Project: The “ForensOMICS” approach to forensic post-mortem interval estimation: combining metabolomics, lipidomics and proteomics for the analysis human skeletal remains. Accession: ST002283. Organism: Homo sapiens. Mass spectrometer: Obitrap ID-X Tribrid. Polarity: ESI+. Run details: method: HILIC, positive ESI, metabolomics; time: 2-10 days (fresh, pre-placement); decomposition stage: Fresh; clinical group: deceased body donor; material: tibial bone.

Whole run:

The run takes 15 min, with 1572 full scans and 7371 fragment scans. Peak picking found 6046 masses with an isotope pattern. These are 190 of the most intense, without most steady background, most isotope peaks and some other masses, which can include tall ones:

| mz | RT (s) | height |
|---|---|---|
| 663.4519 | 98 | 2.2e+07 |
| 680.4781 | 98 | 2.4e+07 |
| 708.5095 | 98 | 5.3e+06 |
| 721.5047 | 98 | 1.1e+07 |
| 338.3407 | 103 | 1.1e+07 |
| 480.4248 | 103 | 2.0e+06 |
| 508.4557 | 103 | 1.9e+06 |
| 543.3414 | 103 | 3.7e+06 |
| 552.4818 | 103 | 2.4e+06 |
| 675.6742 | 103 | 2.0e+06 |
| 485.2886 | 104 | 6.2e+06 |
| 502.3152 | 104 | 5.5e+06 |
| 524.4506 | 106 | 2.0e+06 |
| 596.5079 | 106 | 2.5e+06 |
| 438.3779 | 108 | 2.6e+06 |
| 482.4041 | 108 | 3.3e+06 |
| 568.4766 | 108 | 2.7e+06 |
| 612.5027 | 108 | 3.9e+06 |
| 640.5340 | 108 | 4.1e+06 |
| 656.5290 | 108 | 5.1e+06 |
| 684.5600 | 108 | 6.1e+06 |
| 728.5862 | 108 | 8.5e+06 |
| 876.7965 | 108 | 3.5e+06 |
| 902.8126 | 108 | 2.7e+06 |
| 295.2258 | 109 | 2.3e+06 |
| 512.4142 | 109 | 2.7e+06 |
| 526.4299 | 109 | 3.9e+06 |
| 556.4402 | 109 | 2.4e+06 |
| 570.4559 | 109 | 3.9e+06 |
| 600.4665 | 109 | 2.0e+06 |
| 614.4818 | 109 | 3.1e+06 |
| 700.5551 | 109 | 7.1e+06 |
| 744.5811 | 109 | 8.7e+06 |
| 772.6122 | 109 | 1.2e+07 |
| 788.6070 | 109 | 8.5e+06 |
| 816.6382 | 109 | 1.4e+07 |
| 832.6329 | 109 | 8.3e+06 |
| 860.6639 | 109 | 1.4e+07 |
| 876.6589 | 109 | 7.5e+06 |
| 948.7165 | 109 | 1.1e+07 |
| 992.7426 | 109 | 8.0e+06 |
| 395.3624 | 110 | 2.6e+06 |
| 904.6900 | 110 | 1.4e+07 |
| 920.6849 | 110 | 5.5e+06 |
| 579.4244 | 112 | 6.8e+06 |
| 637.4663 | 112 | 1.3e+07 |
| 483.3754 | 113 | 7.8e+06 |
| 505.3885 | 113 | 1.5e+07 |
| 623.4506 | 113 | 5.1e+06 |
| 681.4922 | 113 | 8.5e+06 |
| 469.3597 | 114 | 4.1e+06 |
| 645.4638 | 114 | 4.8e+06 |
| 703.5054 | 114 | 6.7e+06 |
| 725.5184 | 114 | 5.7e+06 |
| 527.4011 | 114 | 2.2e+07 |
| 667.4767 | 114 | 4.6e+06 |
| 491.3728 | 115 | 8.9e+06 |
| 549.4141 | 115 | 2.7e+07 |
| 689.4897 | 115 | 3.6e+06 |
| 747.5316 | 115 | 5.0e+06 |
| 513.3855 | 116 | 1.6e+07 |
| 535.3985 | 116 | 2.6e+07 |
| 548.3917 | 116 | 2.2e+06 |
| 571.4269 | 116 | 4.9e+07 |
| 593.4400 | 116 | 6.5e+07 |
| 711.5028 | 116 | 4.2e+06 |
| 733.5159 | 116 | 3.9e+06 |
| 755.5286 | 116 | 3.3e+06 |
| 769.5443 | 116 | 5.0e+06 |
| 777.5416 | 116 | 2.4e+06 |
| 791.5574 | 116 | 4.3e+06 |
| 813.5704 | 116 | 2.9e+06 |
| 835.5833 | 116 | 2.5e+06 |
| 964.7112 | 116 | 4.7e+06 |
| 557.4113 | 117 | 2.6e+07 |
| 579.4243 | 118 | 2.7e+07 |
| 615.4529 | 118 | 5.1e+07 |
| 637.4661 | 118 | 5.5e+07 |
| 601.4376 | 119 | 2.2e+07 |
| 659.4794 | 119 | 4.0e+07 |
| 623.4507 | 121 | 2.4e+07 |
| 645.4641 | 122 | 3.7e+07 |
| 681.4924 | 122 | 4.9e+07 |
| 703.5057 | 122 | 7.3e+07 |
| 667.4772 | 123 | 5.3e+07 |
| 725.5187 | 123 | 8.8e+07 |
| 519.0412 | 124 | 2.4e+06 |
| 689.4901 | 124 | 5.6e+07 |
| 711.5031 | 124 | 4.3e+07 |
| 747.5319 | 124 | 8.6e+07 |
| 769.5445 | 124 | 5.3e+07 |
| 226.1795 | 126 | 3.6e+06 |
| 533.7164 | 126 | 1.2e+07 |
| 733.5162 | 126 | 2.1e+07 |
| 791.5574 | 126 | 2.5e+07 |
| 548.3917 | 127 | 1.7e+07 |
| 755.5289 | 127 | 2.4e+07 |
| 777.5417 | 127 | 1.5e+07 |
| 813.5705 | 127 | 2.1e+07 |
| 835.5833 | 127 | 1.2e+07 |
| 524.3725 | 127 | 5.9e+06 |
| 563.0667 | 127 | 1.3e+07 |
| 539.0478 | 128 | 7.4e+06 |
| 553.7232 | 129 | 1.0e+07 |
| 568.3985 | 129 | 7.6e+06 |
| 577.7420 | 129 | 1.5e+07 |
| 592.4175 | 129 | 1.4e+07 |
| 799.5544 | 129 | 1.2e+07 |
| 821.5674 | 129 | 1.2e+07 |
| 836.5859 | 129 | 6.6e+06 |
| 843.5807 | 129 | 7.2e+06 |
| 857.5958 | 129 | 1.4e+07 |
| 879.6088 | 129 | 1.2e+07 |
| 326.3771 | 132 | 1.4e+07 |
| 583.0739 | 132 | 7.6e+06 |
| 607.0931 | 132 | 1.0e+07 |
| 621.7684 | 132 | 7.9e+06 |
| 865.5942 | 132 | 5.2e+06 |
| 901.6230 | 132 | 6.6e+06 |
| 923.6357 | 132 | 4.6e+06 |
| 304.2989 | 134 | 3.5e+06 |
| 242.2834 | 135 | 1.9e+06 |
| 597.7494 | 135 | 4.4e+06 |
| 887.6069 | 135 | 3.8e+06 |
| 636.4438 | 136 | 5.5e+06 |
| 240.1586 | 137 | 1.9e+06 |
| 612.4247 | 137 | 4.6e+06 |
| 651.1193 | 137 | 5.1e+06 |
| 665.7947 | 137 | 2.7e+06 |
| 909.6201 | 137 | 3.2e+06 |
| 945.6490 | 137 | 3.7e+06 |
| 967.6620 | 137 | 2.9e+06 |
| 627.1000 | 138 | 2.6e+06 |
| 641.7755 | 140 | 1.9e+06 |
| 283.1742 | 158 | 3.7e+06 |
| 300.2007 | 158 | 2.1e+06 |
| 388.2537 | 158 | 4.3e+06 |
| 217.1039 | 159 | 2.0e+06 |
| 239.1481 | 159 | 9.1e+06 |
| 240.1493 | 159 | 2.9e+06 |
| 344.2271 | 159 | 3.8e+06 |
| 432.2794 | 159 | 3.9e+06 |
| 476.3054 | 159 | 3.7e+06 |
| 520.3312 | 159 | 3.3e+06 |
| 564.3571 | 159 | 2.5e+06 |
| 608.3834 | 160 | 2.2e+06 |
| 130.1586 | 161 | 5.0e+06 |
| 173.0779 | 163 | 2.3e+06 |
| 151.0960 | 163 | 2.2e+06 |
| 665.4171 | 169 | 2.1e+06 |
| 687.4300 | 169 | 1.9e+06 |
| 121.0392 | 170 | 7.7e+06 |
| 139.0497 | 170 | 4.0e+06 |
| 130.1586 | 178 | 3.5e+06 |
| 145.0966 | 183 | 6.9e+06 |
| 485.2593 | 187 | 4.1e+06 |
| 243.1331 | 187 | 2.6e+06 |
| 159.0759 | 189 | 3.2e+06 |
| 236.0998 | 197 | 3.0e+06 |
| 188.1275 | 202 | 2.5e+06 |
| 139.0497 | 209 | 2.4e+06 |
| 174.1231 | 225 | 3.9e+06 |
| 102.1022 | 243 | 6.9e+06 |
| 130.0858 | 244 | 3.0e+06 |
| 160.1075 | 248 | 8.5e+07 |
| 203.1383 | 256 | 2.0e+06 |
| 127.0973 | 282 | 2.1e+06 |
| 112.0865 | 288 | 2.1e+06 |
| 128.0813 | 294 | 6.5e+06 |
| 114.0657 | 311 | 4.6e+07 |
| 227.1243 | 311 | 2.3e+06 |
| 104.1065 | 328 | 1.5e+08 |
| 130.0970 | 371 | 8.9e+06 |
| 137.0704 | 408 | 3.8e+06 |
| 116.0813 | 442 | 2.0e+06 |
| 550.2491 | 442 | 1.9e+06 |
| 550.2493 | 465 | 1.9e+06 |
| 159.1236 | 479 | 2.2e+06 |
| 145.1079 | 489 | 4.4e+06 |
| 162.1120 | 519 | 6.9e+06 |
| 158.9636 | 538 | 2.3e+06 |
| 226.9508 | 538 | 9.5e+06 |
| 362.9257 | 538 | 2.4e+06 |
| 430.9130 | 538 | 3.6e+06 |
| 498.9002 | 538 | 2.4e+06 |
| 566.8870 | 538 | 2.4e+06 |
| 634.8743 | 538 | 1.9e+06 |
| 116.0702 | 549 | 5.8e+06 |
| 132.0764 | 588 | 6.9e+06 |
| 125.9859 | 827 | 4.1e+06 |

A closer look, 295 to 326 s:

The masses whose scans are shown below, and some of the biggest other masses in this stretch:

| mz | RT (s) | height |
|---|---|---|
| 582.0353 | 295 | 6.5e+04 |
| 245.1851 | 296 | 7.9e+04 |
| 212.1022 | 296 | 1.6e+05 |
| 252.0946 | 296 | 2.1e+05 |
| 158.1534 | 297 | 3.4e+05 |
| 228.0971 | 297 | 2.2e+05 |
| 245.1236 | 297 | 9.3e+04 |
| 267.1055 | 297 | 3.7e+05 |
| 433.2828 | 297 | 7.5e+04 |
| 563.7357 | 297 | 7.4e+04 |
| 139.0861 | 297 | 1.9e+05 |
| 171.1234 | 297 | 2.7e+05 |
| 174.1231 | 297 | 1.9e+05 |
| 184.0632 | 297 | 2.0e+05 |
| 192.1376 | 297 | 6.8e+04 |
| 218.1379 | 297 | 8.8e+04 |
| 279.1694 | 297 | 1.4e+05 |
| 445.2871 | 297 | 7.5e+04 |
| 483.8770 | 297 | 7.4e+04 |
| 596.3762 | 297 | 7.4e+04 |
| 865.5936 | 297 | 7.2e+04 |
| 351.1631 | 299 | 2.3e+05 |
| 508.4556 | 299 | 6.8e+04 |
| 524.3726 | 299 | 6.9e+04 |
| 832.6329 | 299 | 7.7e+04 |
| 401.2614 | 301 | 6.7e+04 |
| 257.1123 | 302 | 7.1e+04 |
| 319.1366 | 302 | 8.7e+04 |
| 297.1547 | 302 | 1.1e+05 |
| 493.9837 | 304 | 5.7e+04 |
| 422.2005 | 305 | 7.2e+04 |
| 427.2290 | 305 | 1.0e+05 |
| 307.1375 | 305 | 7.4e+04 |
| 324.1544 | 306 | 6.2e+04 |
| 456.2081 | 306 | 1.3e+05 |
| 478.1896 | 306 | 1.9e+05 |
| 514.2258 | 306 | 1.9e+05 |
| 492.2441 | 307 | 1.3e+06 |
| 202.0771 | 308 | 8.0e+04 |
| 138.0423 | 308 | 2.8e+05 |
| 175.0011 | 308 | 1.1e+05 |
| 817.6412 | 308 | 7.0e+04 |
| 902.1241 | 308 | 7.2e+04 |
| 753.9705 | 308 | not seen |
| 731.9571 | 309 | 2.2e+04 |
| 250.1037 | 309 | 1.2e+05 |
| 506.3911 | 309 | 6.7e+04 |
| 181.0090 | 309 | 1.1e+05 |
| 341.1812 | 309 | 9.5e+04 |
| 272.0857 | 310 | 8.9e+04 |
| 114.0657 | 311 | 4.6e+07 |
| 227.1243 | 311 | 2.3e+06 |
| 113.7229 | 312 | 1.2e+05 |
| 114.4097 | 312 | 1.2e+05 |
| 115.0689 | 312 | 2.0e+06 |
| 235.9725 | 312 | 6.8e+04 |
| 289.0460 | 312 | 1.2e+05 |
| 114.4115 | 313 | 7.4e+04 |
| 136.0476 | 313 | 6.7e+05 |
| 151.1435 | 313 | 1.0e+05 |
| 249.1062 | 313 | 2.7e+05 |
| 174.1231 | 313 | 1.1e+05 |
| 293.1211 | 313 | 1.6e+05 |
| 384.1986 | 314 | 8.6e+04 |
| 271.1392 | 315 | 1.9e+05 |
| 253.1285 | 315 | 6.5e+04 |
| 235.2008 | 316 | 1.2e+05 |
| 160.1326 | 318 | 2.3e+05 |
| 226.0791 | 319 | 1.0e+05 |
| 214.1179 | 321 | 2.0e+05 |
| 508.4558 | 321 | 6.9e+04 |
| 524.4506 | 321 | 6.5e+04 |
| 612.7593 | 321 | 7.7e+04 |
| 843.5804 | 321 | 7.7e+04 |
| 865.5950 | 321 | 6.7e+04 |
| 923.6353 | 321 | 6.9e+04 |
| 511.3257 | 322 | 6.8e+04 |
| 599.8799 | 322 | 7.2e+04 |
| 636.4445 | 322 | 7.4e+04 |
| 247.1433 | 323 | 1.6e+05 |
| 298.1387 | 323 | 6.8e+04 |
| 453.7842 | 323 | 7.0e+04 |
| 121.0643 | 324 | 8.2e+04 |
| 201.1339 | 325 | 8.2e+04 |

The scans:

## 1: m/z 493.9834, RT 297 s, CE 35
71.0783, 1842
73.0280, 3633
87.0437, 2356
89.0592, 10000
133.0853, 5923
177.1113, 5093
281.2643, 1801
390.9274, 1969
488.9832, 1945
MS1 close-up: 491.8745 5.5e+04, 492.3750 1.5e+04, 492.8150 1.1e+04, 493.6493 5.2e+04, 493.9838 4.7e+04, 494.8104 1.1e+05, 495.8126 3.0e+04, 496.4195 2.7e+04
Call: Unassigned. The spectrum may be mixed.

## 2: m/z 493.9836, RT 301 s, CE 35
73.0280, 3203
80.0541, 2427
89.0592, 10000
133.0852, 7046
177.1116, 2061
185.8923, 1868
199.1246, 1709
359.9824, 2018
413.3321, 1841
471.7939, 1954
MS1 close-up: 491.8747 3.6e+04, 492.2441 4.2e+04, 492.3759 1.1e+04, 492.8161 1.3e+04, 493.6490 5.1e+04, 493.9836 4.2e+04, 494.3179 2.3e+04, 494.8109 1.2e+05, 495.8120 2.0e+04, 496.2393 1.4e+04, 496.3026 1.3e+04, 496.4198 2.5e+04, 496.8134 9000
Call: Unassigned. The spectrum may be mixed.

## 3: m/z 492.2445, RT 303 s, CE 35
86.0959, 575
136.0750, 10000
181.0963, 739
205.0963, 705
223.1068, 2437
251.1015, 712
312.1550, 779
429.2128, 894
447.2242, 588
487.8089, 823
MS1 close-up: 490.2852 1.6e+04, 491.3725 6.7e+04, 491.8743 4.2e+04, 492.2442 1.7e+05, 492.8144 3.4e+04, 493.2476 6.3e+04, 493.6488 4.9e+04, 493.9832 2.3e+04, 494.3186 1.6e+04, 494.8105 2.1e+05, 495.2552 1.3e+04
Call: Likely formula C23H33N5O7 ([M+H]+, ion C23H34N5O7+). Class: Polypeptides.
Ranked candidates for C23H33N5O7 [M+H]+: CC(C)CC(NC(=O)C1CCC(=O)N1)C(=O)NC(CO)C(=O)NC(Cc1ccc(O)cc1)C(N)=O (in silico): 0.14; none of these: 0.86
Assigned peaks: 86.0959 C5H12N+; 136.0750 C8H10NO+; 181.0963 C9H13N2O2+; 205.0963 C11H13N2O2+; 223.1068 C11H15N2O3+; 251.1015 C12H15N2O4+

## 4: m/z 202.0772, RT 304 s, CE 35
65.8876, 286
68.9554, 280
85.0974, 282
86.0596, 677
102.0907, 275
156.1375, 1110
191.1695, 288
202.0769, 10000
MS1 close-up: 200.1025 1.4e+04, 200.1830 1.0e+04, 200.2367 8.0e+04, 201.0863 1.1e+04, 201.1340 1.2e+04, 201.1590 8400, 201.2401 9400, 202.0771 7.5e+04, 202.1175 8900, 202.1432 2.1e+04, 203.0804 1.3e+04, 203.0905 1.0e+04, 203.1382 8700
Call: Unknown.

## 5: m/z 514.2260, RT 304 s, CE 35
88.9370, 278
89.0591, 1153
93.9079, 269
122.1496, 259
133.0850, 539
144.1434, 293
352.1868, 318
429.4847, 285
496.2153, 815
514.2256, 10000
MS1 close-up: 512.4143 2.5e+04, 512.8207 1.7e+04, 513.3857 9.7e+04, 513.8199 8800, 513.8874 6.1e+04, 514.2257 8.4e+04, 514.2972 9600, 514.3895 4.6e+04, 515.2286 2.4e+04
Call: Comes out with scan 3, and the two masses fit one molecule, C23H33N5O7, as [M+H]+ there and [M+Na]+ here. That would make the ion C23H33N5NaO7+.
Assigned peaks: 89.0591 C4H9O2+; 133.0850 C6H13O3+; 352.1868 C20H27NNaO3+; 496.2153 C23H31N5NaO6+ (loss of H2O); 514.2256 C23H33N5NaO7+ (precursor)

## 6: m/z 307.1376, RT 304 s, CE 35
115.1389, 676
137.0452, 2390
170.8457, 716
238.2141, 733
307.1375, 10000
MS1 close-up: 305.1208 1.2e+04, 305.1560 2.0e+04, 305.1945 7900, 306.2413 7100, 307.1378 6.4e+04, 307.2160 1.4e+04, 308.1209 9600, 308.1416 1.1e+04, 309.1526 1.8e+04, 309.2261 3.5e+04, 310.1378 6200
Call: Ion formula probably C12H20N4NaO4+. This ion alone may not settle the call.
Assigned peaks: 137.0452 C5H5N4O+; 307.1375 C12H20N4NaO4+ (precursor)

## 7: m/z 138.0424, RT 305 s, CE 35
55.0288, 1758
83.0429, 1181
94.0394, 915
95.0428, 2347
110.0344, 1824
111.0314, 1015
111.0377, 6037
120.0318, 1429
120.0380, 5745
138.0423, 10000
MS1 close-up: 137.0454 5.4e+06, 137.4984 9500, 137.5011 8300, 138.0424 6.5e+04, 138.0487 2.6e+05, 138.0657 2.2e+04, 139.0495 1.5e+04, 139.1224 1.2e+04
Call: Unknown. The spectrum may be mixed.

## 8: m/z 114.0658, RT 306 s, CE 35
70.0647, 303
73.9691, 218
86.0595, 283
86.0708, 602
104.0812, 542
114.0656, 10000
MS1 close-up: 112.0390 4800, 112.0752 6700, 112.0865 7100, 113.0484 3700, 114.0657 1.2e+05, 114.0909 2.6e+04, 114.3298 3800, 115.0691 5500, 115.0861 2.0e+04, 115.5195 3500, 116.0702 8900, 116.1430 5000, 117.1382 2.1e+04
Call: Ion formula C4H8N3O+; adduct and structure open. May be an in-source fragment.

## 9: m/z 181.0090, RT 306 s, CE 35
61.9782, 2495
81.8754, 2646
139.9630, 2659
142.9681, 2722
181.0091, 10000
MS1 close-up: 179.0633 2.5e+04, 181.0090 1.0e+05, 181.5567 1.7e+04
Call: Likely inorganic or metal-containing ion.

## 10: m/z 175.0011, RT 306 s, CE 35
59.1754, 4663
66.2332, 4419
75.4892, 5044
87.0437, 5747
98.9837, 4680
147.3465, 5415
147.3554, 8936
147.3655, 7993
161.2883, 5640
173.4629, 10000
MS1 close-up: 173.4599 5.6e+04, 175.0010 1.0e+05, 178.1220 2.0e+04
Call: Ion formula probably C5H4KN4O+. This ion alone may not settle the call. Much of the strong signal is not assigned to this ion.

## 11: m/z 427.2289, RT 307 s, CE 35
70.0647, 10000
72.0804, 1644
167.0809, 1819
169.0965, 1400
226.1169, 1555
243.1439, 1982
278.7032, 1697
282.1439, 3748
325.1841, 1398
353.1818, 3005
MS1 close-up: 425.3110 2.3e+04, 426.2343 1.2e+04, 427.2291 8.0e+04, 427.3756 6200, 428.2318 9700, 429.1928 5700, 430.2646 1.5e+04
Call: Ion formula probably C18H31N6O6+. This scan alone may not settle the call.
Assigned peaks: 70.0647 C4H8N+; 72.0804 C4H10N+; 167.0809 C8H11N2O2+; 169.0965 C8H13N2O2+; 226.1169 C10H16N3O3+; 243.1439 C10H19N4O3+; 282.1439 C13H20N3O4+; 325.1841 C15H25N4O4+

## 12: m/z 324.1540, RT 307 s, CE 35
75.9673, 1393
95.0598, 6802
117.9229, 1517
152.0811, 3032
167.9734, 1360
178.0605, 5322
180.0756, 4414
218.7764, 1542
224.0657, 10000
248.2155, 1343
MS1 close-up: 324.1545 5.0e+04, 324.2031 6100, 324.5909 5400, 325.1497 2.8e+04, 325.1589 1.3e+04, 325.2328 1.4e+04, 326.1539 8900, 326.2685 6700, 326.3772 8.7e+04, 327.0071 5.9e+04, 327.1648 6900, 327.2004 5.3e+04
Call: Ion formula C15H22N3O5+; adduct and structure open.
Assigned peaks: 95.0598 C5H7N2+; 152.0811 C7H10N3O+; 178.0605 C8H8N3O2+; 180.0756 C8H10N3O2+; 224.0657 C9H10N3O4+

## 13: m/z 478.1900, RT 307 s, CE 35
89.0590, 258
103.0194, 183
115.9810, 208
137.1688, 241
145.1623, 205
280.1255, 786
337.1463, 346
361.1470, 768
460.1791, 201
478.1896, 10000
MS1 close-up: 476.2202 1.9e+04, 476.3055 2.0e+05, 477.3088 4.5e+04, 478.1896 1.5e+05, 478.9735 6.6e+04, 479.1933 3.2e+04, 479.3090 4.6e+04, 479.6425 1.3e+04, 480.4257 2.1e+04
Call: Mass differences fit H2O to 460.1791.

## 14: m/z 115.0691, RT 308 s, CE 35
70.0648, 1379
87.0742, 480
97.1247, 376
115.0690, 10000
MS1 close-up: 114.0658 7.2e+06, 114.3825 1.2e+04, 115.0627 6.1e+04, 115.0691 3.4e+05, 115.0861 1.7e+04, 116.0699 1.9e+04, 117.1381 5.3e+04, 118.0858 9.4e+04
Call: Ion formula C4H8N3O+; adduct and structure open. What was isolated is the M+1 isotope of that ion.

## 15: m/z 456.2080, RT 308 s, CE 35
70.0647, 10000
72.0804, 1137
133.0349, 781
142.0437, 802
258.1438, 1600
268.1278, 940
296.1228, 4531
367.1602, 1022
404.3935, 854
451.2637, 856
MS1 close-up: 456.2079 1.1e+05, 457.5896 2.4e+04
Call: Likely metal adduct ion.

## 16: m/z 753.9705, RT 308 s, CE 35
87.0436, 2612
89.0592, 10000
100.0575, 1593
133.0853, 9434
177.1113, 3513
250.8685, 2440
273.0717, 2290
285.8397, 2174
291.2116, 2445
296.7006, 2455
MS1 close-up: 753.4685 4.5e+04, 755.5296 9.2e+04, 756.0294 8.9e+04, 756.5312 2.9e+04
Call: Not annotated.

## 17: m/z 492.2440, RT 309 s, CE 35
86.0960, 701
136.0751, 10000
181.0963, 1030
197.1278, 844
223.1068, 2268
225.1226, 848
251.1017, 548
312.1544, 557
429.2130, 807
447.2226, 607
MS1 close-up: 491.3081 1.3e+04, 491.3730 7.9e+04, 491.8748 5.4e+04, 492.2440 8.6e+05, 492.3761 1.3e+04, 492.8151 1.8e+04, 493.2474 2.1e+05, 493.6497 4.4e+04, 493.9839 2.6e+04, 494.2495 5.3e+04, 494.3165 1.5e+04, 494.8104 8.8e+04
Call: Likely formula C23H33N5O7 ([M+H]+, ion C23H34N5O7+). Class: Polypeptides.
Ranked candidates for C23H33N5O7 [M+H]+: CC(C)CC(NC(=O)C1CCC(=O)N1)C(=O)NC(CO)C(=O)NC(Cc1ccc(O)cc1)C(N)=O (in silico): 0.14; none of these: 0.86
Assigned peaks: 86.0960 C5H12N+; 136.0751 C8H10NO+; 181.0963 C9H13N2O2+; 197.1278 C10H17N2O2+; 223.1068 C11H15N2O3+; 225.1226 C11H17N2O3+; 251.1017 C12H15N2O4+; 312.1544 C14H22N3O5+; 447.2226 C22H31N4O6+ (loss of CH3NO)

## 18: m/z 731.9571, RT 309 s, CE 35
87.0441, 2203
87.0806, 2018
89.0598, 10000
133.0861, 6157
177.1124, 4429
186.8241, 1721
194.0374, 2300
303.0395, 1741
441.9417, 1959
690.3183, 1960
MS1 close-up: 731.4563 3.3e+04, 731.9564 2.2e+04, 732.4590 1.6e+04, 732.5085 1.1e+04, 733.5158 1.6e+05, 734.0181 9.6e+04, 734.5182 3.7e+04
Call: Unknown. The spectrum may be mixed.

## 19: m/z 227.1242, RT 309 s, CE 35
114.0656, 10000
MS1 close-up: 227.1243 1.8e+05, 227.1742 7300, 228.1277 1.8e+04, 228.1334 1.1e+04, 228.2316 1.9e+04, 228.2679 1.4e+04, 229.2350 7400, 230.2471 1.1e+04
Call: Comes out with scan 8, and the two masses fit one molecule, C4H7N3O, as [M+H]+ there and [2M+H]+ here. The ion is then C8H15N6O2+.
Assigned peaks: 114.0656 C4H8N3O+

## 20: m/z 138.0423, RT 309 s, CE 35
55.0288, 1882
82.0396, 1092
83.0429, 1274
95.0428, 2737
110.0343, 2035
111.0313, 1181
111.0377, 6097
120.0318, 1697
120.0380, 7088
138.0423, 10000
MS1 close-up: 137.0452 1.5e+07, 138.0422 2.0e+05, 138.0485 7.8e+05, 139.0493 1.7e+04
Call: No annotation. The spectrum may be mixed.

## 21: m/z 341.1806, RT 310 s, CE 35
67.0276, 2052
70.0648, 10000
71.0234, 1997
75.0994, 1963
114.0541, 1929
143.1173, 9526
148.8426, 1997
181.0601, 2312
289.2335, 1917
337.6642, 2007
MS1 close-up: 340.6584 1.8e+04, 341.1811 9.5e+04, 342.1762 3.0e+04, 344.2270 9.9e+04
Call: Ion formula probably C15H25N4O5+.
Assigned peaks: 70.0648 C4H8N+; 71.0234 C2H3N2O+; 114.0541 C5H8NO2+; 143.1173 C7H15N2O+; 181.0601 C8H9N2O3+

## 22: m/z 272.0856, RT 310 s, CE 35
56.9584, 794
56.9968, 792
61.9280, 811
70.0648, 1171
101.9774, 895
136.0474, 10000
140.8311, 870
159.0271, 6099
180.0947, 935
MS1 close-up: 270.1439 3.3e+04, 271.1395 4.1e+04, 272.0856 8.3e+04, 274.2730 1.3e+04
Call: Unknown.

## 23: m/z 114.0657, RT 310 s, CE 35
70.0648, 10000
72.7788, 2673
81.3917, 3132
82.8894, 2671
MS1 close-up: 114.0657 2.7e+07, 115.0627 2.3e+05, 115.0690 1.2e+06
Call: Ion formula C4H8N3O+; adduct and structure open. This scan alone may not settle the call.

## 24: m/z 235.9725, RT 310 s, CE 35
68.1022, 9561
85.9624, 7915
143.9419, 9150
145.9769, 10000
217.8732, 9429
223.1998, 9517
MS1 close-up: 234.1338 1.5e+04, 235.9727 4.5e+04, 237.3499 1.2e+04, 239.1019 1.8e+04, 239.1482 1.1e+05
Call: Likely inorganic or metal-containing ion.

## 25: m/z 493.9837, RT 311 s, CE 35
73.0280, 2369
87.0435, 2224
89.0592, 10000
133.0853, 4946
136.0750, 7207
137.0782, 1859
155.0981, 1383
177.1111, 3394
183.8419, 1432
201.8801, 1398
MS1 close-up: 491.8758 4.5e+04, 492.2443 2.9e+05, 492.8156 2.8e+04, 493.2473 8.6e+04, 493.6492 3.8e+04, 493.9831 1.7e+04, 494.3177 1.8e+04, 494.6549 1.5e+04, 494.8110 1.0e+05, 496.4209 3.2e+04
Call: Unassigned. The spectrum may be mixed.

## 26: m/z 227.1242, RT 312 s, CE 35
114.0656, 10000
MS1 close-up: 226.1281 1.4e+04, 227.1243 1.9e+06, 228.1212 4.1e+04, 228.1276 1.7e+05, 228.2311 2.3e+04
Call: Elutes with scan 8, and together they fit one molecule, C4H7N3O, as [M+H]+ there and [2M+H]+ here. The ion is then C8H15N6O2+.
Assigned peaks: 114.0656 C4H8N3O+

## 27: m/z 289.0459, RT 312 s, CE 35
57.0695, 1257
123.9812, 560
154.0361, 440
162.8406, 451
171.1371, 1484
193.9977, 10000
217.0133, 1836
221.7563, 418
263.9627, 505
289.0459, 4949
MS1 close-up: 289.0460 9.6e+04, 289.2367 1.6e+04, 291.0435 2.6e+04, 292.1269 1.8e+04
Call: Not annotated.

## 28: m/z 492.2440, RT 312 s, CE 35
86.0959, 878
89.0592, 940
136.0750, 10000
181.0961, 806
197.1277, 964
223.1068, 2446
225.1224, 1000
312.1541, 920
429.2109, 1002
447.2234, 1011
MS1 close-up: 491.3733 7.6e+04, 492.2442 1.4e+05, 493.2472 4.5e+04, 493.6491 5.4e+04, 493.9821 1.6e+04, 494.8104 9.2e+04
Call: Likely formula C23H33N5O7 ([M+H]+, ion C23H34N5O7+). Class: Polypeptides.
Ranked candidates for C23H33N5O7 [M+H]+: CC(C)CC(NC(=O)C1CCC(=O)N1)C(=O)NC(CO)C(=O)NC(Cc1ccc(O)cc1)C(N)=O (in silico): 0.14; none of these: 0.86
Assigned peaks: 86.0959 C5H12N+; 89.0592 C4H9O2+; 136.0750 C8H10NO+; 181.0961 C9H13N2O2+; 197.1277 C10H17N2O2+; 223.1068 C11H15N2O3+; 225.1224 C11H17N2O3+; 312.1541 C14H22N3O5+; 429.2109 C22H29N4O5+ (loss of CH5NO2)

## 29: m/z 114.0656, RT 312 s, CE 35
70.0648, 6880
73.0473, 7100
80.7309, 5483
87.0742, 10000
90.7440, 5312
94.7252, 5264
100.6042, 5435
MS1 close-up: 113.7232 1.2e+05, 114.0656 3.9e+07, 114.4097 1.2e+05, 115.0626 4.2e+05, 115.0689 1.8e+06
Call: Ion formula C4H8N3O+; adduct and structure open. This scan alone may not settle the call. Much of the strong signal is not assigned to this ion.

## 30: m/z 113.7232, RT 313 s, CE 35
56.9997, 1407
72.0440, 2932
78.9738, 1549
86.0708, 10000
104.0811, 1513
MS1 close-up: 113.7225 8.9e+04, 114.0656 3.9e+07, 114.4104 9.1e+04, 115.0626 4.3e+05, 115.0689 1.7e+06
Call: No annotation. The spectrum may be mixed.

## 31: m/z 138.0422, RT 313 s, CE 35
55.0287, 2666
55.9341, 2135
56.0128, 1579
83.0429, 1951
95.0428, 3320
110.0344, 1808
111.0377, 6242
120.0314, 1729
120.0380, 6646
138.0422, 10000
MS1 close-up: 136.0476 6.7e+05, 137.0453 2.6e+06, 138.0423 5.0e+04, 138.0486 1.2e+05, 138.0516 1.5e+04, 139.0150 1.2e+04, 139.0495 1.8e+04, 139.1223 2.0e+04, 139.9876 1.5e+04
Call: Unknown. The spectrum may be mixed.

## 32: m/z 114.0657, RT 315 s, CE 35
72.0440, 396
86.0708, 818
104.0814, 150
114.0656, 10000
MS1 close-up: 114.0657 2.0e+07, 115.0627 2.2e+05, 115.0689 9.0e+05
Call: Ion formula C4H8N3O+; adduct and structure open. May be an in-source fragment.
Assigned peaks: 72.0440 C3H6NO+ (loss of CH2N2); 86.0708 C3H8N3+ (loss of CO); 114.0656 C4H8N3O+ (precursor)

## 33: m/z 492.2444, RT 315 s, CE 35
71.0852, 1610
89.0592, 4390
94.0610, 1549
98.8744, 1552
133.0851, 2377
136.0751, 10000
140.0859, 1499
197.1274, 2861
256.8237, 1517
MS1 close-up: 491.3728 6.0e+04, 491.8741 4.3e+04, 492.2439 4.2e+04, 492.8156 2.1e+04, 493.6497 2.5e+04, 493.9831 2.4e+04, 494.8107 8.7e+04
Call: Ion formula probably C23H34N5O7+. This scan alone may not settle the call. The spectrum may be mixed.
Assigned peaks: 71.0852 C5H11+; 89.0592 C4H9O2+; 133.0851 C6H13O3+; 136.0751 C8H10NO+; 197.1274 C10H17N2O2+

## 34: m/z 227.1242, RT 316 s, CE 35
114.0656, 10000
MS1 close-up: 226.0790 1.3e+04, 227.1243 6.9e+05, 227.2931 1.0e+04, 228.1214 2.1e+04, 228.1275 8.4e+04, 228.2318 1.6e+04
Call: Elutes with scan 8, and the two masses fit one molecule, C4H7N3O, as [M+H]+ there and [2M+H]+ here. So this ion is probably C8H15N6O2+.
Assigned peaks: 114.0656 C4H8N3O+

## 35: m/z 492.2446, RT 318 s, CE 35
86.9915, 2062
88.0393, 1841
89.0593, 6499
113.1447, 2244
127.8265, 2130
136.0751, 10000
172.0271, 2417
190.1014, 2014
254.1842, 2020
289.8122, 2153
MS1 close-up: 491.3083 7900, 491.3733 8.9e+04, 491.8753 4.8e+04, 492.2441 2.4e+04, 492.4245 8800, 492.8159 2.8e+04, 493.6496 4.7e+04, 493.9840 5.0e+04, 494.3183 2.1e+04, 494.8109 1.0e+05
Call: Likely formula C23H33N5O7 ([M+H]+, ion C23H34N5O7+). This scan alone may not settle the call. The spectrum may be mixed.
Ranked candidates for C23H33N5O7 [M+H]+: CC(C)CC(NC(=O)C1CCC(=O)N1)C(=O)NC(CO)C(=O)NC(Cc1ccc(O)cc1)C(N)=O (in silico): 0.11; none of these: 0.89
Assigned peaks: 88.0393 C3H6NO2+; 89.0593 C4H9O2+; 136.0751 C8H10NO+; 254.1842 C13H24N3O2+

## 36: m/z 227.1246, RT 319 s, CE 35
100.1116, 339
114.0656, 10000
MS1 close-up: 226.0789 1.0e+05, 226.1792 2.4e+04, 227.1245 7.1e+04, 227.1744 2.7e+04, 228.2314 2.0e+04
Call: This mass peaks at the same time as that of scan 8, and the two masses fit one molecule, C4H7N3O, as [M+H]+ there and [2M+H]+ here. That would make the ion C8H15N6O2+.
Assigned peaks: 114.0656 C4H8N3O+

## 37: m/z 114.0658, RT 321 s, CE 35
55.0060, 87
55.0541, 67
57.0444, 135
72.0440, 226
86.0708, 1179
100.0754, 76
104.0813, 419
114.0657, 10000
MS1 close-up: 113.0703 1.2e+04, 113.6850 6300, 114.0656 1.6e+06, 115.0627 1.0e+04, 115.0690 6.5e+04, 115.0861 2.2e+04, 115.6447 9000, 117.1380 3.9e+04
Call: [M+H]+ of C4H7N3O; best candidate, uncertain: Creatinine, CN1CC(=O)NC1=N.
Ranked candidates: Creatinine, CN1CC(=O)NC1=N as [M+H]+: 0.51; Creatine, CN(CC(=O)O)C(=N)N as [M+H-H2O]+: 0.07; none of these: 0.42
Assigned peaks: 57.0444 C2H5N2+ (loss of C2H3NO); 72.0440 C3H6NO+ (loss of CH2N2); 86.0708 C3H8N3+ (loss of CO); 114.0657 C4H8N3O+ (precursor)

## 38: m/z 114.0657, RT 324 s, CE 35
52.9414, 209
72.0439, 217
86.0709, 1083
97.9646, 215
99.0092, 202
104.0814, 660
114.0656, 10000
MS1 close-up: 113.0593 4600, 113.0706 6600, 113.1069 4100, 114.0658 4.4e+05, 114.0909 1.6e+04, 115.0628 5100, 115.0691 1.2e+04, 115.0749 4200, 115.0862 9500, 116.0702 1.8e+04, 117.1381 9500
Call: Likely formula C4H7N3O ([M+H]+, ion C4H8N3O+). This scan alone may not settle the call.
Ranked candidates for C4H7N3O [M+H]+: Creatinine, Cn1cc(O)nc1N: 0.35; none of these: 0.65
Assigned peaks: 72.0439 C3H6NO+ (loss of CH2N2); 86.0709 C3H8N3+ (loss of CO); 114.0656 C4H8N3O+ (precursor)

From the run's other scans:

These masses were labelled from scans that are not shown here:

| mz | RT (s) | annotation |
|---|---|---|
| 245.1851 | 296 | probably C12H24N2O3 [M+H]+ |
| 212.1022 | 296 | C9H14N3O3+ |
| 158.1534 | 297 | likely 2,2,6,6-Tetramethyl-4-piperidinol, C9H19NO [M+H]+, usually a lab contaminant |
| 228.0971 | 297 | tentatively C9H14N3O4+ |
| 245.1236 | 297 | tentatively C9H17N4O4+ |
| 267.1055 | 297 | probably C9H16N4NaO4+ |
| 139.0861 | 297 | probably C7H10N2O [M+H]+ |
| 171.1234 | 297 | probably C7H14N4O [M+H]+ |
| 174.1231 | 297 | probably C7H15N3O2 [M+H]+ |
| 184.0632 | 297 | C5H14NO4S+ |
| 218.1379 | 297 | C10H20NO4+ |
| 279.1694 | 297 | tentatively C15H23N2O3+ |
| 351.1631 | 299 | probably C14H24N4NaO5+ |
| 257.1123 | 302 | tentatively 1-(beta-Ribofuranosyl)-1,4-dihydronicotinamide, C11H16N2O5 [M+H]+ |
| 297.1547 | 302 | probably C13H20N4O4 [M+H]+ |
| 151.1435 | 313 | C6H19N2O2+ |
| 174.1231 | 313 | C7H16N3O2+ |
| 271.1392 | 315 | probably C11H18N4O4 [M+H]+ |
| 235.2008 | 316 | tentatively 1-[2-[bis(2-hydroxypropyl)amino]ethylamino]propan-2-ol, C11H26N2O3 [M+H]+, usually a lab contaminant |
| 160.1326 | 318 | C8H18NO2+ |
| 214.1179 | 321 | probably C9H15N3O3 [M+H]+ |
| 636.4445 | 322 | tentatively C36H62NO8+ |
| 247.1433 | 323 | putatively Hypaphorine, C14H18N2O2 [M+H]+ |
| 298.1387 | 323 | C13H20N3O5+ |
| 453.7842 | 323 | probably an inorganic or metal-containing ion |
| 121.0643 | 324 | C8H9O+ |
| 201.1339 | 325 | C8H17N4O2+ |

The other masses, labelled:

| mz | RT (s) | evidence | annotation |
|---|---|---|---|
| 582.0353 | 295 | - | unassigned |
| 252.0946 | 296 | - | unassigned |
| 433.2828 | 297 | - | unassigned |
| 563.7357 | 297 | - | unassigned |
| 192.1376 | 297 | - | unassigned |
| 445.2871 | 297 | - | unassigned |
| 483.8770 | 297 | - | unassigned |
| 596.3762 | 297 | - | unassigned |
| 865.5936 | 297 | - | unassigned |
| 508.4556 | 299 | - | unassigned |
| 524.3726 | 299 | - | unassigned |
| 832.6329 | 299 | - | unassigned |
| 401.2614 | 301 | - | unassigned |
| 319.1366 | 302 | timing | probably [M+Na]+ of the molecule that gives 297.1547 (C13H20N4O4) |
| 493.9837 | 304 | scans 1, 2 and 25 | unassigned |
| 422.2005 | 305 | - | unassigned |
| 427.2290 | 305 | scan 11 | tentatively C18H31N6O6+ |
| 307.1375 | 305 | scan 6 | tentatively C12H20N4NaO4+ |
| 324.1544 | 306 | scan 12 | C15H22N3O5+ |
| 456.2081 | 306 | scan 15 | probably a metal adduct ion |
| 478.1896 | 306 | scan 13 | unassigned |
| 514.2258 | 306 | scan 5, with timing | probably [M+Na]+ of the molecule that gives 492.2441 (C23H33N5O7) |
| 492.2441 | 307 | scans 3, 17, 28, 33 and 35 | probably C23H33N5O7 [M+H]+ |
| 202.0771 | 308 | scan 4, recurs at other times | unassigned (perhaps background, or a peak's tail) |
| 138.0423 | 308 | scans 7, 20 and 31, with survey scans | probably an isotope peak of 137.0453 |
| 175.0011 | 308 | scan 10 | tentatively C5H4KN4O+ (the spectrum may be mixed) |
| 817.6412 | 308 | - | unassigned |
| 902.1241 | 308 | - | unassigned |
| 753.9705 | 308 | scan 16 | unassigned |
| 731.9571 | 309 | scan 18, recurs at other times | unassigned (perhaps background, or a peak's tail) |
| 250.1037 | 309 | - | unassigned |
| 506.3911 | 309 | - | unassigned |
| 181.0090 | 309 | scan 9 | probably an inorganic or metal-containing ion |
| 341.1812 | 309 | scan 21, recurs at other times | tentatively C15H25N4O5+ (perhaps background, or a peak's tail) |
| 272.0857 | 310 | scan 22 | unassigned |
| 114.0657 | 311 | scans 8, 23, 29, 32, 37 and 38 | tentatively Creatinine, C4H7N3O [M+H]+ |
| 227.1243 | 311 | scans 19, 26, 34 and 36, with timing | probably [2M+H]+ of the molecule that gives 114.0657 (tentatively Creatinine) |
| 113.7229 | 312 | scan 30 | unassigned |
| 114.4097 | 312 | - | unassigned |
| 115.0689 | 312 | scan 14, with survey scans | probably an isotope peak of 114.0657 |
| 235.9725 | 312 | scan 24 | probably an inorganic or metal-containing ion |
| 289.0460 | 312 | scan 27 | unassigned |
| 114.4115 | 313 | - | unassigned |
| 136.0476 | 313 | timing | probably [M+Na]+ of the molecule that gives 114.0657 (tentatively Creatinine) |
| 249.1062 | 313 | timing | probably [2M+Na]+ of the molecule that gives 114.0657 (tentatively Creatinine) |
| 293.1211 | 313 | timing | probably [M+Na]+ of the molecule that gives 271.1392 (C11H18N4O4) |
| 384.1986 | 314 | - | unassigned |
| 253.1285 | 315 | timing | probably [M+H-H2O]+ of the molecule that gives 271.1392 (C11H18N4O4) |
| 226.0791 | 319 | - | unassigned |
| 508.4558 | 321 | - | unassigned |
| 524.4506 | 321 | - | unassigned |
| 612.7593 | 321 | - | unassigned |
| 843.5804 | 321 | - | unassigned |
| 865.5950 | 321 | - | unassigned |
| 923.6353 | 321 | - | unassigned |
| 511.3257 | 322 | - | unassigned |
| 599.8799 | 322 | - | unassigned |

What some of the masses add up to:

- At 302 s, 2 masses probably come from one molecule, C13H20N4O4: 297.1547 [M+H]+ and 319.1366 [M+Na]+.
- At 307 s, 2 masses probably come from one molecule, C23H33N5O7: 492.2441 [M+H]+ and 514.2258 [M+Na]+.
- At 311 s, 4 masses probably come from one molecule, tentatively Creatinine (C4H7N3O): 114.0657 [M+H]+, 136.0476 [M+Na]+, 227.1243 [2M+H]+ and 249.1062 [2M+Na]+.
- At 315 s, 3 masses probably come from one molecule, C11H18N4O4: 271.1392 [M+H]+, 293.1211 [M+Na]+ and 253.1285 [M+H-H2O]+.